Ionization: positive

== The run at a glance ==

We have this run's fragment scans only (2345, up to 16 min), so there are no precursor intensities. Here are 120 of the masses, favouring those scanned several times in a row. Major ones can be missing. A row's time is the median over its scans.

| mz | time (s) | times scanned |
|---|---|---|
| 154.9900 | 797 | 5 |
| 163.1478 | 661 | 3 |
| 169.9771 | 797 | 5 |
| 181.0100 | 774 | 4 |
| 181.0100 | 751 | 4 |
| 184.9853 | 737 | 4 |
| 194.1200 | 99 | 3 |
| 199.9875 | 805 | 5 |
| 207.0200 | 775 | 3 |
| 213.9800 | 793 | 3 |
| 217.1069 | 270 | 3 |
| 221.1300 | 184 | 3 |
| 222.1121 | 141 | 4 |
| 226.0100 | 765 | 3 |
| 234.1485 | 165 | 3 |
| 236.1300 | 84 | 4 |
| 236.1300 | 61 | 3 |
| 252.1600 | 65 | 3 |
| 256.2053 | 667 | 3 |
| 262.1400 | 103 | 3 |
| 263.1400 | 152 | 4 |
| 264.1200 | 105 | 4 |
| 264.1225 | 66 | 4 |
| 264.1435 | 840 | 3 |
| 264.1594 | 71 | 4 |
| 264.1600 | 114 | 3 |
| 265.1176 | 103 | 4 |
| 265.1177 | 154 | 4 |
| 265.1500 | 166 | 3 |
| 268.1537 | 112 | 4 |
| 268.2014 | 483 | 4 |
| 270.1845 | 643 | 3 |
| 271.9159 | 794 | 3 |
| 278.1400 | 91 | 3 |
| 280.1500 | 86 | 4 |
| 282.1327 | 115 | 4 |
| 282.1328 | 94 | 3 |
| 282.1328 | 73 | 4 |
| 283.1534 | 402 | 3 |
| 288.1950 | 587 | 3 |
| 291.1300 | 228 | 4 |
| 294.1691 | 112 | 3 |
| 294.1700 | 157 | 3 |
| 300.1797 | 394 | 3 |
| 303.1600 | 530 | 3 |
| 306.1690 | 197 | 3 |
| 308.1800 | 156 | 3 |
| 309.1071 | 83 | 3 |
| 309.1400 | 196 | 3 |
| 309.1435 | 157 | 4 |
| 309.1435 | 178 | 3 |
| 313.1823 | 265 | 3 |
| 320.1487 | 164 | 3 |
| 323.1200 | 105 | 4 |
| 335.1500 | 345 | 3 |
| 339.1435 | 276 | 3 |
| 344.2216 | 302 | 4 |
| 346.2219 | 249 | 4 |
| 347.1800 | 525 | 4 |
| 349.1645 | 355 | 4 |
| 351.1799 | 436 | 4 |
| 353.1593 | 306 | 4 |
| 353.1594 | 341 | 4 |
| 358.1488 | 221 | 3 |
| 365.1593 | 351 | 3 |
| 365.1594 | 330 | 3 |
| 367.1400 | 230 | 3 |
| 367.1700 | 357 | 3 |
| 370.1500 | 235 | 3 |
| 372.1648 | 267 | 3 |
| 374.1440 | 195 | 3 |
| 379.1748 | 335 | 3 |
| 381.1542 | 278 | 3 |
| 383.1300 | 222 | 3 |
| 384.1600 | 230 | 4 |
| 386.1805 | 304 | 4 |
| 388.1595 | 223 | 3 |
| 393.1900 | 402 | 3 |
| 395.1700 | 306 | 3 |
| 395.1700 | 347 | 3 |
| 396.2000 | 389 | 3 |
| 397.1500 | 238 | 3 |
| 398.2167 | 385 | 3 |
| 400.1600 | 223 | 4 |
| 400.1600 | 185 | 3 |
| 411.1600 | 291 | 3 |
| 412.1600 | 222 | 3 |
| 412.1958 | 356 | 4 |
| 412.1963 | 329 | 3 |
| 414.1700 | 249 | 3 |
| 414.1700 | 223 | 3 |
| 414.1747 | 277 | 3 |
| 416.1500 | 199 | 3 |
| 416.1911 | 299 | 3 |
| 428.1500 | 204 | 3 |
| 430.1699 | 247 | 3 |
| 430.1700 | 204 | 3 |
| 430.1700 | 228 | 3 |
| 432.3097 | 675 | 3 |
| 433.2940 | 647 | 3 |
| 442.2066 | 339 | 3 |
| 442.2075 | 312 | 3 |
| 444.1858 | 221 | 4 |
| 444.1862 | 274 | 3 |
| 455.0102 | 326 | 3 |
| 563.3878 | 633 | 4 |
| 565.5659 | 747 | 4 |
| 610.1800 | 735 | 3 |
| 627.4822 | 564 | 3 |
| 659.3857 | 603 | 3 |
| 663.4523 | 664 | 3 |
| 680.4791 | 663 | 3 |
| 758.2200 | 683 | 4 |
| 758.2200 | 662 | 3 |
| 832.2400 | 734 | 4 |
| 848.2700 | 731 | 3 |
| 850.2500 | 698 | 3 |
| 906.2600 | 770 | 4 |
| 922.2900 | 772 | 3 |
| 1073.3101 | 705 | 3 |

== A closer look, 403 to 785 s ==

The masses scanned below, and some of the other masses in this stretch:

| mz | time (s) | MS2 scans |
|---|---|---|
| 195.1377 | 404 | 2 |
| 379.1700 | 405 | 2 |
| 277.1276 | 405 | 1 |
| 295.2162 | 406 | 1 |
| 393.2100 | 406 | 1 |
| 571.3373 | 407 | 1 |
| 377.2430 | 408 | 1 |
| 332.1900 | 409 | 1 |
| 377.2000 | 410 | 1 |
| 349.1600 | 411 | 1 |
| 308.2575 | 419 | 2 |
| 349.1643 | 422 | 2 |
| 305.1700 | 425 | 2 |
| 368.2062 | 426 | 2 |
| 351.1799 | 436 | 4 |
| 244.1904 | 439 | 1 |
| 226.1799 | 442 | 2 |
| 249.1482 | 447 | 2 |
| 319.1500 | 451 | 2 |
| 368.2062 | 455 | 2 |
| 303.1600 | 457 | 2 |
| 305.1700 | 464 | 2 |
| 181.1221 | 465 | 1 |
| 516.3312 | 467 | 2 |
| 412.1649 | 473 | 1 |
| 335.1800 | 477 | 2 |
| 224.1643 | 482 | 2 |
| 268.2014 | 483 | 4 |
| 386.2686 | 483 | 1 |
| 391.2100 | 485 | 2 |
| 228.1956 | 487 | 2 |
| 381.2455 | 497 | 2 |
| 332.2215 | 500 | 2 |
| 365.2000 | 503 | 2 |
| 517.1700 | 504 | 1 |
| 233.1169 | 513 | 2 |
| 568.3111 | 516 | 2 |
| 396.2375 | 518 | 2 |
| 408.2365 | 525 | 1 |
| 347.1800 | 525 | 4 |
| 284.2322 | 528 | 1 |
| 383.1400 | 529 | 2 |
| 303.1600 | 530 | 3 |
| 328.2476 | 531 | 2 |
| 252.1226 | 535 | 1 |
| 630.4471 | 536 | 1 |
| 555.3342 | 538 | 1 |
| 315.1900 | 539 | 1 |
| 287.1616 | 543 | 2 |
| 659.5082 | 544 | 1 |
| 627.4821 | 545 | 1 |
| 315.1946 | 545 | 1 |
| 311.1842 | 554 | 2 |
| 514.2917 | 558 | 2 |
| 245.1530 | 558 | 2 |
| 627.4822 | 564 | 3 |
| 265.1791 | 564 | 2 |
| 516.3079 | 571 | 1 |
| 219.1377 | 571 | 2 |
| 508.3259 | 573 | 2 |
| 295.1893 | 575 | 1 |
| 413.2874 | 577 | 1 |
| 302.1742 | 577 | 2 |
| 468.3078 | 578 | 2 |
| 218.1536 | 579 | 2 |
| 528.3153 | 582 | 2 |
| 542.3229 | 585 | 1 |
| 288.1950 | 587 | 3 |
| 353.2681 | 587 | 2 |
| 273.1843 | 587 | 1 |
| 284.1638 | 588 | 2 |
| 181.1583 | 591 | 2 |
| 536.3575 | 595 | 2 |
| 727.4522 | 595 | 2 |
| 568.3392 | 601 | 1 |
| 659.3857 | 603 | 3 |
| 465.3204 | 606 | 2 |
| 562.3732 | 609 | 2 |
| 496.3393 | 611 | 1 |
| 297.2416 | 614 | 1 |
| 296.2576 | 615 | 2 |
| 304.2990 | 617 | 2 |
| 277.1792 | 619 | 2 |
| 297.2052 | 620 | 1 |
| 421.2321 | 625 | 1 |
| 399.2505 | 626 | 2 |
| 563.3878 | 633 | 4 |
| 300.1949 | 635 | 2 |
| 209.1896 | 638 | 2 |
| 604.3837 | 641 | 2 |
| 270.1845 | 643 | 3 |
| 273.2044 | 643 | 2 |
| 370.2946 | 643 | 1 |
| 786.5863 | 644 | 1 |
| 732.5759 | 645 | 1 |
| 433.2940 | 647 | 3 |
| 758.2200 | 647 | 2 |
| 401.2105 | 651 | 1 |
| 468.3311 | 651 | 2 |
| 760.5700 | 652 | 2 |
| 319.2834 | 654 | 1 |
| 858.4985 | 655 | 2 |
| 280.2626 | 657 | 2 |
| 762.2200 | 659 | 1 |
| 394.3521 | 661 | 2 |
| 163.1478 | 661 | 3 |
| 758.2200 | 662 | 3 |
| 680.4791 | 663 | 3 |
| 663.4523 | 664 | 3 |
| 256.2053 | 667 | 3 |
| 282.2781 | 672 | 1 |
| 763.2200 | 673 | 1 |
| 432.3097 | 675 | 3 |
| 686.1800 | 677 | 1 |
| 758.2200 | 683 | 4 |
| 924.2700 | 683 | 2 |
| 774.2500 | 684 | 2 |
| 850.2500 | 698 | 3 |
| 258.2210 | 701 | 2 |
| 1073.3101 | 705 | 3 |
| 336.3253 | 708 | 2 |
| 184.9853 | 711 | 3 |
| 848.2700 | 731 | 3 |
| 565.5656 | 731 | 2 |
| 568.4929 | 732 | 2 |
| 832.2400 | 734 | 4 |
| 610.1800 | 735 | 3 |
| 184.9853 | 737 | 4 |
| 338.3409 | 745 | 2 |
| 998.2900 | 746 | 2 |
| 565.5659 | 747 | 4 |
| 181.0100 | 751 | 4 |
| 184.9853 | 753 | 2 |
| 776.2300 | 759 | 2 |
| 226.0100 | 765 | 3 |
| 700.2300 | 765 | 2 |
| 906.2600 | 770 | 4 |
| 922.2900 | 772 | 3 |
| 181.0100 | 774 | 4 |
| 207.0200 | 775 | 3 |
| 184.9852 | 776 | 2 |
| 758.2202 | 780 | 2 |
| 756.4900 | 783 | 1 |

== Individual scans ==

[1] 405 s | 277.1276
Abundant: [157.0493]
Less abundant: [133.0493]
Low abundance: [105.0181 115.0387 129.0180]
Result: Neutral formula C12H20O7 ([M+H]+); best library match Triethyl citrate, SMILES CCOC(=O)C(O)(CC(=O)OCC)CC(=O)OCC. (Organic acids and derivatives / Carboxylic acids and derivatives).
Annotated peaks:
157.0493 C7H9O4+
133.0493 C5H9O4+
129.0180 C5H5O4+
115.0387 C5H7O3+
105.0181 C3H5O4+

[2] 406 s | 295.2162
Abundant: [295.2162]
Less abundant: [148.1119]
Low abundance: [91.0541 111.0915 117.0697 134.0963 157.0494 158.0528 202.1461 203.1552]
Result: Possibly a dimer of the ion at 148.1119. Low-mass fragments fit 148.1119 C10H14N+, 134.0963 C9H12N+, 117.0697 C9H9+, 111.0915 C6H11N2+, 91.0541 C7H7+. No formula scored well. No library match.

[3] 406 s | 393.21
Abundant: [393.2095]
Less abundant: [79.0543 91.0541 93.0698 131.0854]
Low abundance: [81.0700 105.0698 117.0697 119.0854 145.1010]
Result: Low-mass fragments fit 131.0854 C10H11+, 119.0854 C9H11+, 117.0697 C9H9+, 105.0698 C8H9+, 93.0698 C7H9+, 91.0541 C7H7+, 81.0700 C6H9+, 79.0543 C6H7+. No formula scored well. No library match.

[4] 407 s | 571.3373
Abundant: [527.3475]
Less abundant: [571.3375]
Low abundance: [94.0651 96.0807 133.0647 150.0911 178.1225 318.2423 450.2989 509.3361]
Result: Low-mass fragments fit 150.0911 C9H12NO+, 96.0807 C6H10N+, 94.0651 C6H8N+. No formula scored well. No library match.

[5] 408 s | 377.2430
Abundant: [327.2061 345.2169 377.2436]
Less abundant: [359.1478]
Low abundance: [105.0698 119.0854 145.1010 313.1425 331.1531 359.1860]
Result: Low-mass fragments fit 119.0854 C9H11+, 105.0698 C8H9+. No formula scored well. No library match.

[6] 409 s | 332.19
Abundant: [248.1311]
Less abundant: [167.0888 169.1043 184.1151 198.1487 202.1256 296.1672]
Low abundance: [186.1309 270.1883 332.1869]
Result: No formula scored well. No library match.

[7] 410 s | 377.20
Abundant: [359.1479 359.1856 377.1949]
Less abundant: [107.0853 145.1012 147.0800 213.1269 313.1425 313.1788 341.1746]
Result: Probably not a sample metabolite as such: calcium adduct ion, CaC17H36NO3Cl+.

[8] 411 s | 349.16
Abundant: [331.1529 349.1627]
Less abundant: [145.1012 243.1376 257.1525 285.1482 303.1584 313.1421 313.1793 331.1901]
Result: Probably not a sample metabolite as such: calcium adduct ion, CaC14H31NO4S+.

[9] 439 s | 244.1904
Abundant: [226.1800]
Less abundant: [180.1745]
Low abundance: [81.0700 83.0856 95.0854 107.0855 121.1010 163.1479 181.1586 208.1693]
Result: [M+H]+, C13H25NO3, CCCCCCCCCCC(=O)NCC(=O)O, N-Undecanoylglycine [level 2] Chain isomers are possible. Belongs to Organic acids and derivatives > Carboxylic acids and derivatives.
Annotated peaks:
226.1800 C13H24NO2+ (loss of H2O)
181.1586 C12H21O+ (loss of CH5NO2)
180.1745 C12H22N+ (loss of CH2O2 + H2O)
163.1479 C12H19+
121.1010 C9H13+
107.0855 C8H11+
95.0854 C7H11+
83.0856 C6H11+
81.0700 C6H9+

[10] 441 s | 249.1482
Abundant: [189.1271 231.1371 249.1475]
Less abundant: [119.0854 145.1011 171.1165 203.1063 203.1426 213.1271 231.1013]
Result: [M+H]+ of C15H20O3. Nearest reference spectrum parthenolide, C=C1C(=O)OC2C1CCC(C)=CCCC1(C)OC21; the fit is partial, so an isomer is as likely. Alternative with the same formula: Damsin (C=C1C(=O)OC2C1CCC(C)C1CCC(=O)C12C). (Prenol lipids).
Annotated peaks:
249.1475 C15H21O3+ (precursor)
231.1371 C15H19O2+ (loss of H2O)
213.1271 C15H17O+ (loss of 2 H2O)
203.1426 C14H19O+ (loss of CH2O2)
203.1063 C13H15O2+ (loss of C2H6O)
189.1271 C13H17O+ (loss of C2H4O2)
171.1165 C13H15+ (loss of C2H6O3)
119.0854 C9H11+

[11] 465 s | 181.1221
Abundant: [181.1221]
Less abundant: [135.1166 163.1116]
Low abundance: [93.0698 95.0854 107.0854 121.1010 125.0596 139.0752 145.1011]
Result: [M+H]+ of Dihydroactinidiolide (C11H16O2); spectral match. CC1(C)CCCC2(C)OC(=O)C=C12. (Organoheterocyclic compounds / Benzofurans).
Annotated peaks:
181.1221 C11H17O2+ (precursor)
163.1116 C11H15O+ (loss of H2O)
139.0752 C8H11O2+ (loss of C3H6)
135.1166 C10H15+ (loss of CH2O2)
125.0596 C7H9O2+ (loss of C4H8)
121.1010 C9H13+ (loss of C2H4O2)
107.0854 C8H11+ (loss of C3H6O2)
95.0854 C7H11+ (loss of C4H6O2)
93.0698 C7H9+ (loss of C4H8O2)

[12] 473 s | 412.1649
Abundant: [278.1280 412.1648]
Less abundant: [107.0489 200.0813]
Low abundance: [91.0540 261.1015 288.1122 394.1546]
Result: C25H21N3O3, seen as [M+H]+. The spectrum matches Coelenteramide, c1cccc(Cc2nc(-c3ccc(O)cc3)cnc2NC(=O)Cc2ccc(O)cc2)c1 (MSI level 2). (Benzene and substituted derivatives).
Annotated peaks:
412.1648 C25H22N3O3+ (precursor)
394.1546 C25H20N3O2+ (loss of H2O)
288.1122 C18H14N3O+
278.1280 C17H16N3O+
261.1015 C17H13N2O+
200.0813 C11H10N3O+
107.0489 C7H7O+ hydroxybenzyl
91.0540 C7H7+ benzyl/tropylium

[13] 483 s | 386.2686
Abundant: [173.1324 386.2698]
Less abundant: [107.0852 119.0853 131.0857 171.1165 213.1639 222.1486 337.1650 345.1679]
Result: Low-mass fragments fit 173.1324 C13H17+, 171.1165 C13H15+, 131.0857 C10H11+, 119.0853 C9H11+, 107.0852 C8H11+. No formula scored well. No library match.

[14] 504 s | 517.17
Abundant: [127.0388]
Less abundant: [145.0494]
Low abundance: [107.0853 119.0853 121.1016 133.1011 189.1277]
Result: Low-mass fragments fit 127.0388 C6H7O3+, 119.0853 C9H11+. No formula scored well. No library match.

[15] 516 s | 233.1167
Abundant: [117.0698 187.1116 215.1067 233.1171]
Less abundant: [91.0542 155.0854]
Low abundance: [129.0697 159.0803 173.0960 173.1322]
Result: Dihydrokavain, C14H16O3, [M+H]+, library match (level 2). SMILES C(CC1CC(OC)=CC(=O)O1)c1ccccc1. Compound class: Kavalactones.
Annotated peaks:
233.1171 C14H17O3+ (precursor)
215.1067 C14H15O2+ (loss of H2O)
187.1116 C13H15O+ (loss of CH2O2)
173.0960 C12H13O+ (loss of C2H4O2)
159.0803 C11H11O+ (loss of C3H6O2)
155.0854 C12H11+ (loss of C2H6O3)
129.0697 C10H9+
117.0698 C9H9+
91.0542 C7H7+ benzyl/tropylium

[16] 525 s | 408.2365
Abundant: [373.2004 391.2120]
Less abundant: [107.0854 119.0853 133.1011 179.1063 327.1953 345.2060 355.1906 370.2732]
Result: Low-mass fragments fit 119.0853 C9H11+, 107.0854 C8H11+. No formula scored well. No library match.

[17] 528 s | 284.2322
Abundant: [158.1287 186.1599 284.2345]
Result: Low-mass fragments fit 158.1287 C7H16N3O+. No formula scored well. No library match.

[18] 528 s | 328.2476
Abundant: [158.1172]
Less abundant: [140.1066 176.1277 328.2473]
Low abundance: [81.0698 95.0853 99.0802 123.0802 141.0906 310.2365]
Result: C18H33NO4, [M+H]+: CC(C)CC1NC(=O)CCCCCCCC(C)OC(=O)CC1O or an isomer (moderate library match).
Annotated peaks:
328.2473 C18H34NO4+ (precursor)
310.2365 C18H32NO3+ (loss of H2O)
176.1277 C8H18NO3+
158.1172 C8H16NO2+
140.1066 C8H14NO+
123.0802 C8H11O+

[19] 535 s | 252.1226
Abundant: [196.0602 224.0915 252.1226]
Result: No formula scored well. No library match.

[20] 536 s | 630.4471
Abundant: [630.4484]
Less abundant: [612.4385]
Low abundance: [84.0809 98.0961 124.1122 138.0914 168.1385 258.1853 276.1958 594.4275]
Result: Low-mass fragments fit 168.1385 C10H18NO+, 138.0914 C8H12NO+, 124.1122 C8H14N+, 98.0961 C6H12N+, 84.0809 C5H10N+. No formula scored well. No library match.

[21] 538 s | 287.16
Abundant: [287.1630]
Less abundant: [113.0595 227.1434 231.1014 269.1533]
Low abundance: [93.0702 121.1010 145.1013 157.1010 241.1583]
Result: Low-mass fragments fit 121.1010 C9H13+, 113.0595 C6H9O2+, 93.0702 C7H9+. No formula scored well. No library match.

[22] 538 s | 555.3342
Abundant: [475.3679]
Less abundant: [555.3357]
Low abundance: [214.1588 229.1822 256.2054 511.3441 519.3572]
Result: No formula scored well. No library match.

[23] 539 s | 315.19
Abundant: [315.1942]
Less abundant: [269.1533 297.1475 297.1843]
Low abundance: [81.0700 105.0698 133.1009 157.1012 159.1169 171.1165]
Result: Low-mass fragments fit 171.1165 C13H15+, 159.1169 C12H15+, 157.1012 C12H13+, 105.0698 C8H9+, 81.0700 C6H9+. No formula scored well. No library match.

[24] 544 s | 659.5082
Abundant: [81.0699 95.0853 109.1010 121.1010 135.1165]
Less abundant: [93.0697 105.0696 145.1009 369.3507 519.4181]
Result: Low-mass fragments fit 135.1165 C10H15+, 121.1010 C9H13+, 109.1010 C8H13+, 105.0696 C8H9+, 95.0853 C7H11+, 93.0697 C7H9+, 81.0699 C6H9+. No formula scored well. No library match.

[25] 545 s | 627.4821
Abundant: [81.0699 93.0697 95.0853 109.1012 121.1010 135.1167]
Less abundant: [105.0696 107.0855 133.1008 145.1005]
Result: Low-mass fragments fit 135.1167 C10H15+, 121.1010 C9H13+, 109.1012 C8H13+, 107.0855 C8H11+, 105.0696 C8H9+, 95.0853 C7H11+, 93.0697 C7H9+, 81.0699 C6H9+. No formula scored well. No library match.

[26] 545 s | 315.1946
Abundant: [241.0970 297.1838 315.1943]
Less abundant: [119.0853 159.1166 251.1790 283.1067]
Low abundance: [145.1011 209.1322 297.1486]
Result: Low-mass fragments fit 159.1166 C12H15+, 119.0853 C9H11+. No formula scored well. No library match.

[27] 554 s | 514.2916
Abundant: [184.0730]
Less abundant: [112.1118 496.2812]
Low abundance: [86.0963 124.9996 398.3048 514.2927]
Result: Level 3: LPC 18:5 | C26H44NO7P | [M+H]+.
Annotated peaks:
514.2927 C26H45NO7P+ (precursor)
496.2812 C26H43NO6P+ (loss of H2O)
184.0730 C5H15NO4P+
124.9996 C2H6O4P+
112.1118 C7H14N+
86.0963 C5H12N+

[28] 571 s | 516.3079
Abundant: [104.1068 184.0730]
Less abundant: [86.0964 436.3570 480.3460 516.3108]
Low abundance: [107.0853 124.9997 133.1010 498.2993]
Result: Lipid: LPC 18:4 (C26H46NO7P, [M+H]+). The chain is known only by its carbons and double bonds.
Annotated peaks:
516.3108 C26H47NO7P+ (precursor)
498.2993 C26H45NO6P+ (loss of H2O)
184.0730 C5H15NO4P+
124.9997 C2H6O4P+
107.0853 C8H11+
104.1068 C5H14NO+
86.0964 C5H12N+

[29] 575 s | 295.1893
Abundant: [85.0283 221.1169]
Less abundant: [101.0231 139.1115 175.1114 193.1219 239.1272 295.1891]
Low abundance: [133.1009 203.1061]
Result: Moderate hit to 6-Gingerol, CCCCCC(O)CC(=O)CCc1ccc(O)c(OC)c1; C17H26O4 as [M+H]+. The formula is firmer than the structure. Belongs to Benzenoids > Phenols.
Annotated peaks:
295.1891 C17H27O4+ (precursor)
239.1272 C13H19O4+ (loss of C4H8)
221.1169 C13H17O3+ (loss of C4H10O)
193.1219 C12H17O2+
175.1114 C12H15O+
139.1115 C9H15O+
101.0231 C4H5O3+
85.0283 C4H5O2+

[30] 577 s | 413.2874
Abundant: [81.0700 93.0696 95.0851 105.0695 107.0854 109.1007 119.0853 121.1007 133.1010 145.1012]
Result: Best ion formula, uncertain: C26H38NO3+. The selected precursor is its M+1 isotope peak.

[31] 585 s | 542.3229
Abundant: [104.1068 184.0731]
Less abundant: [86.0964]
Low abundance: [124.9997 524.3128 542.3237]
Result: [M+H]+ of LPC 20:5, C28H48NO7P (rule-based lipid annotation).
Annotated peaks:
542.3237 C28H49NO7P+ (precursor)
524.3128 C28H47NO6P+ (loss of H2O)
184.0731 C5H15NO4P+
124.9997 C2H6O4P+
104.1068 C5H14NO+
86.0964 C5H12N+

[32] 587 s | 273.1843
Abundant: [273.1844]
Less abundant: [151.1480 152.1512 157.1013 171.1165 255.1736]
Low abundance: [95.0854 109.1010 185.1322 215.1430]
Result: Low-mass fragments fit 171.1165 C13H15+, 157.1013 C12H13+, 151.1480 C11H19+, 109.1010 C8H13+, 95.0854 C7H11+. No formula scored well. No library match.

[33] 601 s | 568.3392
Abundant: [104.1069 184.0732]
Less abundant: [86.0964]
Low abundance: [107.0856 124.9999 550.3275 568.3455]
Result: [M+H]+ of LPC 22:6, C30H50NO7P (rule-based lipid annotation).
Annotated peaks:
568.3455 C30H51NO7P+ (precursor)
550.3275 C30H49NO6P+ (loss of H2O)
184.0732 C5H15NO4P+
124.9999 C2H6O4P+
107.0856 C8H11+
104.1069 C5H14NO+
86.0964 C5H12N+

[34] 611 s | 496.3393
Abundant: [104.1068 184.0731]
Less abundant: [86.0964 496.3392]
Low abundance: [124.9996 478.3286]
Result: Level 3: LPC 16:0 | C24H50NO7P | [M+H]+.
Annotated peaks:
496.3392 C24H51NO7P+ (precursor)
478.3286 C24H49NO6P+ (loss of H2O)
184.0731 C5H15NO4P+
124.9996 C2H6O4P+
104.1068 C5H14NO+
86.0964 C5H12N+

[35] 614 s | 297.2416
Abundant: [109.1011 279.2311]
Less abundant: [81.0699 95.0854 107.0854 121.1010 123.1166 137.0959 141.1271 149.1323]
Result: Tentative: FA 18:2;O (C18H32O3, [M+H]+). Belongs to fatty acid.
Annotated peaks:
279.2311 C18H31O2+ (loss of H2O)
149.1323 C11H17+
123.1166 C9H15+
121.1010 C9H13+
109.1011 C8H13+
107.0854 C8H11+
95.0854 C7H11+
81.0699 C6H9+

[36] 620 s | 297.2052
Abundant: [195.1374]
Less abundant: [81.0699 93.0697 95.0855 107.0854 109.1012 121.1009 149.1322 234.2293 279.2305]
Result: Low-mass fragments fit 149.1322 C11H17+, 121.1009 C9H13+, 109.1012 C8H13+, 107.0854 C8H11+, 95.0855 C7H11+, 93.0697 C7H9+, 81.0699 C6H9+. No formula scored well. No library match.

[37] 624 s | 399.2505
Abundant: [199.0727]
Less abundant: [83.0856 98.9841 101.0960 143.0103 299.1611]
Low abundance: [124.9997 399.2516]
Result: Level 2: Tri(butoxyethyl)phosphate | C18H39O7P | [M+H]+ | CCCCOCCOP(=O)(OCCOCCCC)OCCOCCCC. (Organic phosphoric acids and derivatives).
Annotated peaks:
399.2516 C18H40O7P+ (precursor)
299.1611 C12H28O6P+
199.0727 C6H16O5P+
143.0103 C2H8O5P+
124.9997 C2H6O4P+
101.0960 C6H13O+
98.9841 H4O4P+
83.0856 C6H11+

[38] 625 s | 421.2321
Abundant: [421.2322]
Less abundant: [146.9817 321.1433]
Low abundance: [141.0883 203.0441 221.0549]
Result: Elutes with scan 37, and the two masses fit one molecule, C18H39O7P, as [M+H]+ there and [M+Na]+ here. [M+Na]+ of Tri(butoxyethyl)phosphate (C18H39O7P); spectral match. CCCCOCCOP(=O)(OCCOCCCC)OCCOCCCC. Class: Organic acids and derivatives / Organic phosphoric acids and derivatives.
Annotated peaks:
421.2322 C18H39NaO7P+ (precursor)
321.1433 C12H27NaO6P+
221.0549 C6H15NaO5P+
203.0441 C6H13NaO4P+
146.9817 C2H5NaO4P+
141.0883 C6H14NaO2+

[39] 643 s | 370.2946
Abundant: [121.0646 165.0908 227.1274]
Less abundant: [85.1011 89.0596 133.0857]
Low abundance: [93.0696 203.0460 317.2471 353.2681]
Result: Tentative: MG 18:3 (C21H36O4, [M+NH4]+). Class: monoacylglycerol.
Annotated peaks:
227.1274 C12H19O4+
165.0908 C10H13O2+
121.0646 C8H9O+
93.0696 C7H9+
85.1011 C6H13+

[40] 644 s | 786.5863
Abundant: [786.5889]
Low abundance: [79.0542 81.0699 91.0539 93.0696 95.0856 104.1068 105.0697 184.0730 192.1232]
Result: Low-mass fragments fit 105.0697 C8H9+, 104.1068 C5H14NO+, 95.0856 C7H11+, 93.0696 C7H9+, 91.0539 C7H7+, 81.0699 C6H9+, 79.0542 C6H7+. No formula scored well. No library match.

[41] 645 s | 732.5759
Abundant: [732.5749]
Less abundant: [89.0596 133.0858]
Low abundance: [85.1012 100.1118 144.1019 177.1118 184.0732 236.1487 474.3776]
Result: Lipid: DGTS 34:4 (C44H77NO7, [M+H]+).
Annotated peaks:
732.5749 C44H78NO7+ (precursor)
474.3776 C26H52NO6+
236.1487 C10H22NO5+
144.1019 C7H14NO2+
100.1118 C6H14N+
85.1012 C6H13+

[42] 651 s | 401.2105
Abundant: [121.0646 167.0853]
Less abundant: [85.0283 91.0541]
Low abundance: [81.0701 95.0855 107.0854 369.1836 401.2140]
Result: Low-mass fragments fit 121.0646 C8H9O+, 95.0855 C7H11+, 91.0541 C7H7+, 85.0283 C4H5O2+. No formula scored well. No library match.

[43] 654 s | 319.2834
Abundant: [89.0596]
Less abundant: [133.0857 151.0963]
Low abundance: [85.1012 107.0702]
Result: C18H38O4, [M+H]+: Triethylene Glycol Monododecyl Ether or an isomer (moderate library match). CCCCCCCCCCCCOCCOCCOCCO Chain, branch and double-bond positions are not determined.
Annotated peaks:
151.0963 C6H15O4+
107.0702 C4H11O3+
85.1012 C6H13+

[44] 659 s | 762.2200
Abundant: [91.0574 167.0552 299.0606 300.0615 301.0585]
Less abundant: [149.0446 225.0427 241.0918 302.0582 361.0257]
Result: No formula scored well. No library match.

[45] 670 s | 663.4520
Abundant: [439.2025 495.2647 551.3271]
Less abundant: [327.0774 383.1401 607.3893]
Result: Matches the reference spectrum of Tris(2,4-di-tert-butylphenyl)phosphate. Formula C42H63O4P, ion [M+H]+, structure CC(C)(C)c1ccc(OP(=O)(Oc2ccc(C(C)(C)C)cc2C(C)(C)C)Oc2ccc(C(C)(C)C)cc2C(C)(C)C)c(C(C)(C)C)c1. Compound class: Organic acids and derivatives / Organic phosphoric acids and derivatives.
Annotated peaks:
607.3893 C38H56O4P+ (loss of C4H8)
551.3271 C34H48O4P+
495.2647 C30H40O4P+
439.2025 C26H32O4P+
383.1401 C22H24O4P+

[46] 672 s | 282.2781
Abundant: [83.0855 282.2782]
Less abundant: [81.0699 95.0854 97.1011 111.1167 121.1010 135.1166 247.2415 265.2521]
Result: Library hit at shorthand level: FA 18:1 amide | C18H35NO | [M+H]+. Belongs to fatty acid amide.
Annotated peaks:
282.2782 C18H36NO+ (precursor)
265.2521 C18H33O+ (loss of NH3)
247.2415 C18H31+ (loss of H2O + NH3)
135.1166 C10H15+
121.1010 C9H13+
111.1167 C8H15+
97.1011 C7H13+
95.0854 C7H11+
83.0855 C6H11+
81.0699 C6H9+

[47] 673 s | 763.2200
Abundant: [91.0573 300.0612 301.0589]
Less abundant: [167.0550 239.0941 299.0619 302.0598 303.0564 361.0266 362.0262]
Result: No formula scored well. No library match.

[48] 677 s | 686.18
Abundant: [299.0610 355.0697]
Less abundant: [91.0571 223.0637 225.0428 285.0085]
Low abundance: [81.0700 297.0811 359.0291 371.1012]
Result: Reads as siloxane background ion.

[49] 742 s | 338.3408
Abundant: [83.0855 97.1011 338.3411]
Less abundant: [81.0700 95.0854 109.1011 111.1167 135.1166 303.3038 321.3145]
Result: Lipid FA 22:1 amide (C22H43NO, [M+H]+), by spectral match. Compound class: fatty acid amide.
Annotated peaks:
338.3411 C22H44NO+ (precursor)
321.3145 C22H41O+ (loss of NH3)
303.3038 C22H39+ (loss of H2O + NH3)
135.1166 C10H15+
111.1167 C8H15+
109.1011 C8H13+
97.1011 C7H13+
95.0854 C7H11+
83.0855 C6H11+
81.0700 C6H9+

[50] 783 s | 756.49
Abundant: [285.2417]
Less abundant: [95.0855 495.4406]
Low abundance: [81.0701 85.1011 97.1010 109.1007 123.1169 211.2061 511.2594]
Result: sulfoquinovosyldiacylglycerol; SQDG 14:0_14:0; C37H70O12S; [M+NH4]+.
Annotated peaks:
495.4406 C31H59O4+
285.2417 C17H33O3+
211.2061 C14H27O+
123.1169 C9H15+
109.1007 C8H13+
97.1010 C7H13+
95.0855 C7H11+
85.1011 C6H13+
81.0701 C6H9+

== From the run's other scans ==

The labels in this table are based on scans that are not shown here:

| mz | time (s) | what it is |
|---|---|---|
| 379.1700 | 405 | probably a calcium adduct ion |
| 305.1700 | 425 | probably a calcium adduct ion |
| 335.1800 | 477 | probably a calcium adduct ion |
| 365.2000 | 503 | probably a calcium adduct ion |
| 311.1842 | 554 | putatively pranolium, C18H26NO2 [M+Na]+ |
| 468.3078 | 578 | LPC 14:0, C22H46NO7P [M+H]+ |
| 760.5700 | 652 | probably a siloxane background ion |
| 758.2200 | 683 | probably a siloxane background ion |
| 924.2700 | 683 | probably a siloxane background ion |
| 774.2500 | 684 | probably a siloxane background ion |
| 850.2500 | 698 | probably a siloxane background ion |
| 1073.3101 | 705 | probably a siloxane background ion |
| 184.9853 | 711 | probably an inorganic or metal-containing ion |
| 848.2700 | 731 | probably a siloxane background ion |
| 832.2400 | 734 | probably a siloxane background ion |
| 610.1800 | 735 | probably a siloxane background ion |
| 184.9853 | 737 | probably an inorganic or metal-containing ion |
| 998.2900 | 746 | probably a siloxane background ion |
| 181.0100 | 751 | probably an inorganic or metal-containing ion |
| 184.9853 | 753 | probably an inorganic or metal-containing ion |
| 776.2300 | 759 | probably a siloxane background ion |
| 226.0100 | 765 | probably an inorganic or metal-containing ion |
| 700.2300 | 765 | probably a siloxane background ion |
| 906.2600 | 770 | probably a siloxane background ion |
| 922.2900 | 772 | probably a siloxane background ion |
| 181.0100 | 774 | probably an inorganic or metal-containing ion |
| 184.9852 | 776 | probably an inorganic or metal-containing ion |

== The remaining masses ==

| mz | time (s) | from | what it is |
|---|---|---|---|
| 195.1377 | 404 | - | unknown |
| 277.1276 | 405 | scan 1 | putatively Triethyl citrate, C12H20O7 [M+H]+, usually a lab contaminant |
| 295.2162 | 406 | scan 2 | unknown |
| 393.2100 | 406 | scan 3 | unknown |
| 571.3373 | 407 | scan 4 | unknown |
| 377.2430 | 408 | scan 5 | unknown |
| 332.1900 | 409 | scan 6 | unknown |
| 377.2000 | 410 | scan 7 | probably a calcium adduct ion |
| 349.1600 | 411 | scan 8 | probably a calcium adduct ion |
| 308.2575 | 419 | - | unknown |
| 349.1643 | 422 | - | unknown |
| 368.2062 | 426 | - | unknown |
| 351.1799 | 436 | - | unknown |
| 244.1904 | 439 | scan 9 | putatively N-Undecanoylglycine or an isomer, C13H25NO3 [M+H]+ |
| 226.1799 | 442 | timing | probably [M+H-H2O]+ of the molecule that gives 244.1904 (putatively N-Undecanoylglycine or an isomer) |
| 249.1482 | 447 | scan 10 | tentatively parthenolide or an isomer, C15H20O3 [M+H]+ |
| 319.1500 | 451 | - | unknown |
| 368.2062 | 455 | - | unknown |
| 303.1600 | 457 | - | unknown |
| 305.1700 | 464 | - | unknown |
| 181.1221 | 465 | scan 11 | putatively Dihydroactinidiolide, C11H16O2 [M+H]+ |
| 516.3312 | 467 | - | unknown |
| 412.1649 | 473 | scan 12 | putatively Coelenteramide, C25H21N3O3 [M+H]+ |
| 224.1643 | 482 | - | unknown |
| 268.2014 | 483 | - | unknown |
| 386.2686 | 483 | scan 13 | unknown |
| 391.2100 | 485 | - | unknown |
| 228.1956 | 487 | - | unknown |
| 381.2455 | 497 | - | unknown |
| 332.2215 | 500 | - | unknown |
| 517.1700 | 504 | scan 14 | unknown |
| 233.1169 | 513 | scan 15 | putatively Dihydrokavain, C14H16O3 [M+H]+ |
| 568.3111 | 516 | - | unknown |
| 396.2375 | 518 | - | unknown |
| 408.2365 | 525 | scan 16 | unknown |
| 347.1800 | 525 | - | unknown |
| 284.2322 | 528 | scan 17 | unknown |
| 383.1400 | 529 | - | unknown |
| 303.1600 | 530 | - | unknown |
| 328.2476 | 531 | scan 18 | tentatively CC(C)CC1NC(=O)CCCCCCCC(C)OC(=O)CC1O or an isomer, C18H33NO4 [M+H]+ |
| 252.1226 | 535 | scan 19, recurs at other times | unknown (perhaps background, or a peak's tail) |
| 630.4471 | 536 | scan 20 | unknown |
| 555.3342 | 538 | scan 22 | unknown |
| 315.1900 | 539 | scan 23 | unknown |
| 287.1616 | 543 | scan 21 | unknown |
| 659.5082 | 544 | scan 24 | unknown |
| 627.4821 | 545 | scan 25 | unknown |
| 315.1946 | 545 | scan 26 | unknown |
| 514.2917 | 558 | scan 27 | LPC 18:5, C26H44NO7P [M+H]+ |
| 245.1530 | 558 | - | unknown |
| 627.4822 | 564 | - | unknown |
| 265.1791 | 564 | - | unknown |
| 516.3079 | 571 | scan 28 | LPC 18:4, C26H46NO7P [M+H]+ |
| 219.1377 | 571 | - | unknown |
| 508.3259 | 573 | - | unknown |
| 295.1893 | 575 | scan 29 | tentatively 6-Gingerol or an isomer, C17H26O4 [M+H]+ |
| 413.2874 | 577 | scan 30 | perhaps an isotope peak of C26H38NO3+ |
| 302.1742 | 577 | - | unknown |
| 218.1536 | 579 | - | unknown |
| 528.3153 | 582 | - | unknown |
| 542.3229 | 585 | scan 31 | LPC 20:5, C28H48NO7P [M+H]+ |
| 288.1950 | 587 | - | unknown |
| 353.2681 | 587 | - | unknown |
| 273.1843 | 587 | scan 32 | unknown |
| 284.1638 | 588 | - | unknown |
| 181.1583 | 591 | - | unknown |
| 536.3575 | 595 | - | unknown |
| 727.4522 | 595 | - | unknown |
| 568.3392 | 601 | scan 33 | LPC 22:6, C30H50NO7P [M+H]+ |
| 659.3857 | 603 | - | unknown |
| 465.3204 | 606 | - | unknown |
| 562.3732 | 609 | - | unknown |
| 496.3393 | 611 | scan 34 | LPC 16:0, C24H50NO7P [M+H]+ |
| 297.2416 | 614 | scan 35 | tentatively FA 18:2;O or an isomer, C18H32O3 [M+H]+ |
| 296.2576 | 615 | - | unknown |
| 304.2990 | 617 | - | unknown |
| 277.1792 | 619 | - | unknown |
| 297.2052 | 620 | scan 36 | unknown |
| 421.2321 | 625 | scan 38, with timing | probably [M+Na]+ of the molecule that gives 399.2505 (putatively Tri(butoxyethyl)phosphate), usually a lab contaminant |
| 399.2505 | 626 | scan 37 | putatively Tri(butoxyethyl)phosphate, C18H39O7P [M+H]+, usually a lab contaminant |
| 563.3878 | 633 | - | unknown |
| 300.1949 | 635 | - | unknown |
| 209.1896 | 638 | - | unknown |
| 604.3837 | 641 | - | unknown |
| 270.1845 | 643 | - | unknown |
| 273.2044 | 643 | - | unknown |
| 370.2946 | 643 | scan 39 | tentatively MG 18:3 or an isomer, C21H36O4 [M+NH4]+ |
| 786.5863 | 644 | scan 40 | unknown |
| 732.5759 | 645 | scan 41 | DGTS 34:4, C44H77NO7 [M+H]+ |
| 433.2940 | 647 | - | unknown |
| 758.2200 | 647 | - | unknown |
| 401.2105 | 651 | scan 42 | unknown |
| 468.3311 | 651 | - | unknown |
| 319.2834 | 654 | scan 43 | tentatively Triethylene Glycol Monododecyl Ether or an isomer, C18H38O4 [M+H]+, usually a lab contaminant |
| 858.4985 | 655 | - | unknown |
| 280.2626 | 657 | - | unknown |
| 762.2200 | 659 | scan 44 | unknown |
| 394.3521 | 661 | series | probably an ethoxylated polymer, one of a series 44.026 Da apart in neutral mass |
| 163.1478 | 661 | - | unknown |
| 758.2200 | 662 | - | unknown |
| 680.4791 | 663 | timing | probably [M+NH4]+ of the molecule that gives 663.4523 (putatively Tris(2,4-di-tert-butylphenyl)phosphate), usually a lab contaminant |
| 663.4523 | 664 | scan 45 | putatively Tris(2,4-di-tert-butylphenyl)phosphate, C42H63O4P [M+H]+, usually a lab contaminant |
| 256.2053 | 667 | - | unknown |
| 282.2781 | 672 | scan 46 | putatively FA 18:1 amide, C18H35NO [M+H]+, usually a lab contaminant |
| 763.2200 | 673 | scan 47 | unknown |
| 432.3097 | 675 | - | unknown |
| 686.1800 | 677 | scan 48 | probably a siloxane background ion |
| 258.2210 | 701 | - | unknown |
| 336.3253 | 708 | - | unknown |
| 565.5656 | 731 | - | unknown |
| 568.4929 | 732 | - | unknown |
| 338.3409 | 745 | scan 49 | putatively FA 22:1 amide, C22H43NO [M+H]+, usually a lab contaminant |
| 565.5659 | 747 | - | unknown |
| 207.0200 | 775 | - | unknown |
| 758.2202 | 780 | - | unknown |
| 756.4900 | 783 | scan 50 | SQDG 14:0_14:0, C37H70O12S [M+NH4]+ |

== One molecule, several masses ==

- At 439 s, 2 masses probably come from one molecule, putatively N-Undecanoylglycine or an isomer (C13H25NO3): 244.1904 [M+H]+ and 226.1799 [M+H-H2O]+.
- At 626 s, 2 masses probably come from one molecule, putatively Tri(butoxyethyl)phosphate (C18H39O7P), usually a lab contaminant: 399.2505 [M+H]+ and 421.2321 [M+Na]+.
- At 664 s, 2 masses probably come from one molecule, putatively Tris(2,4-di-tert-butylphenyl)phosphate (C42H63O4P), usually a lab contaminant: 663.4523 [M+H]+ and 680.4791 [M+NH4]+.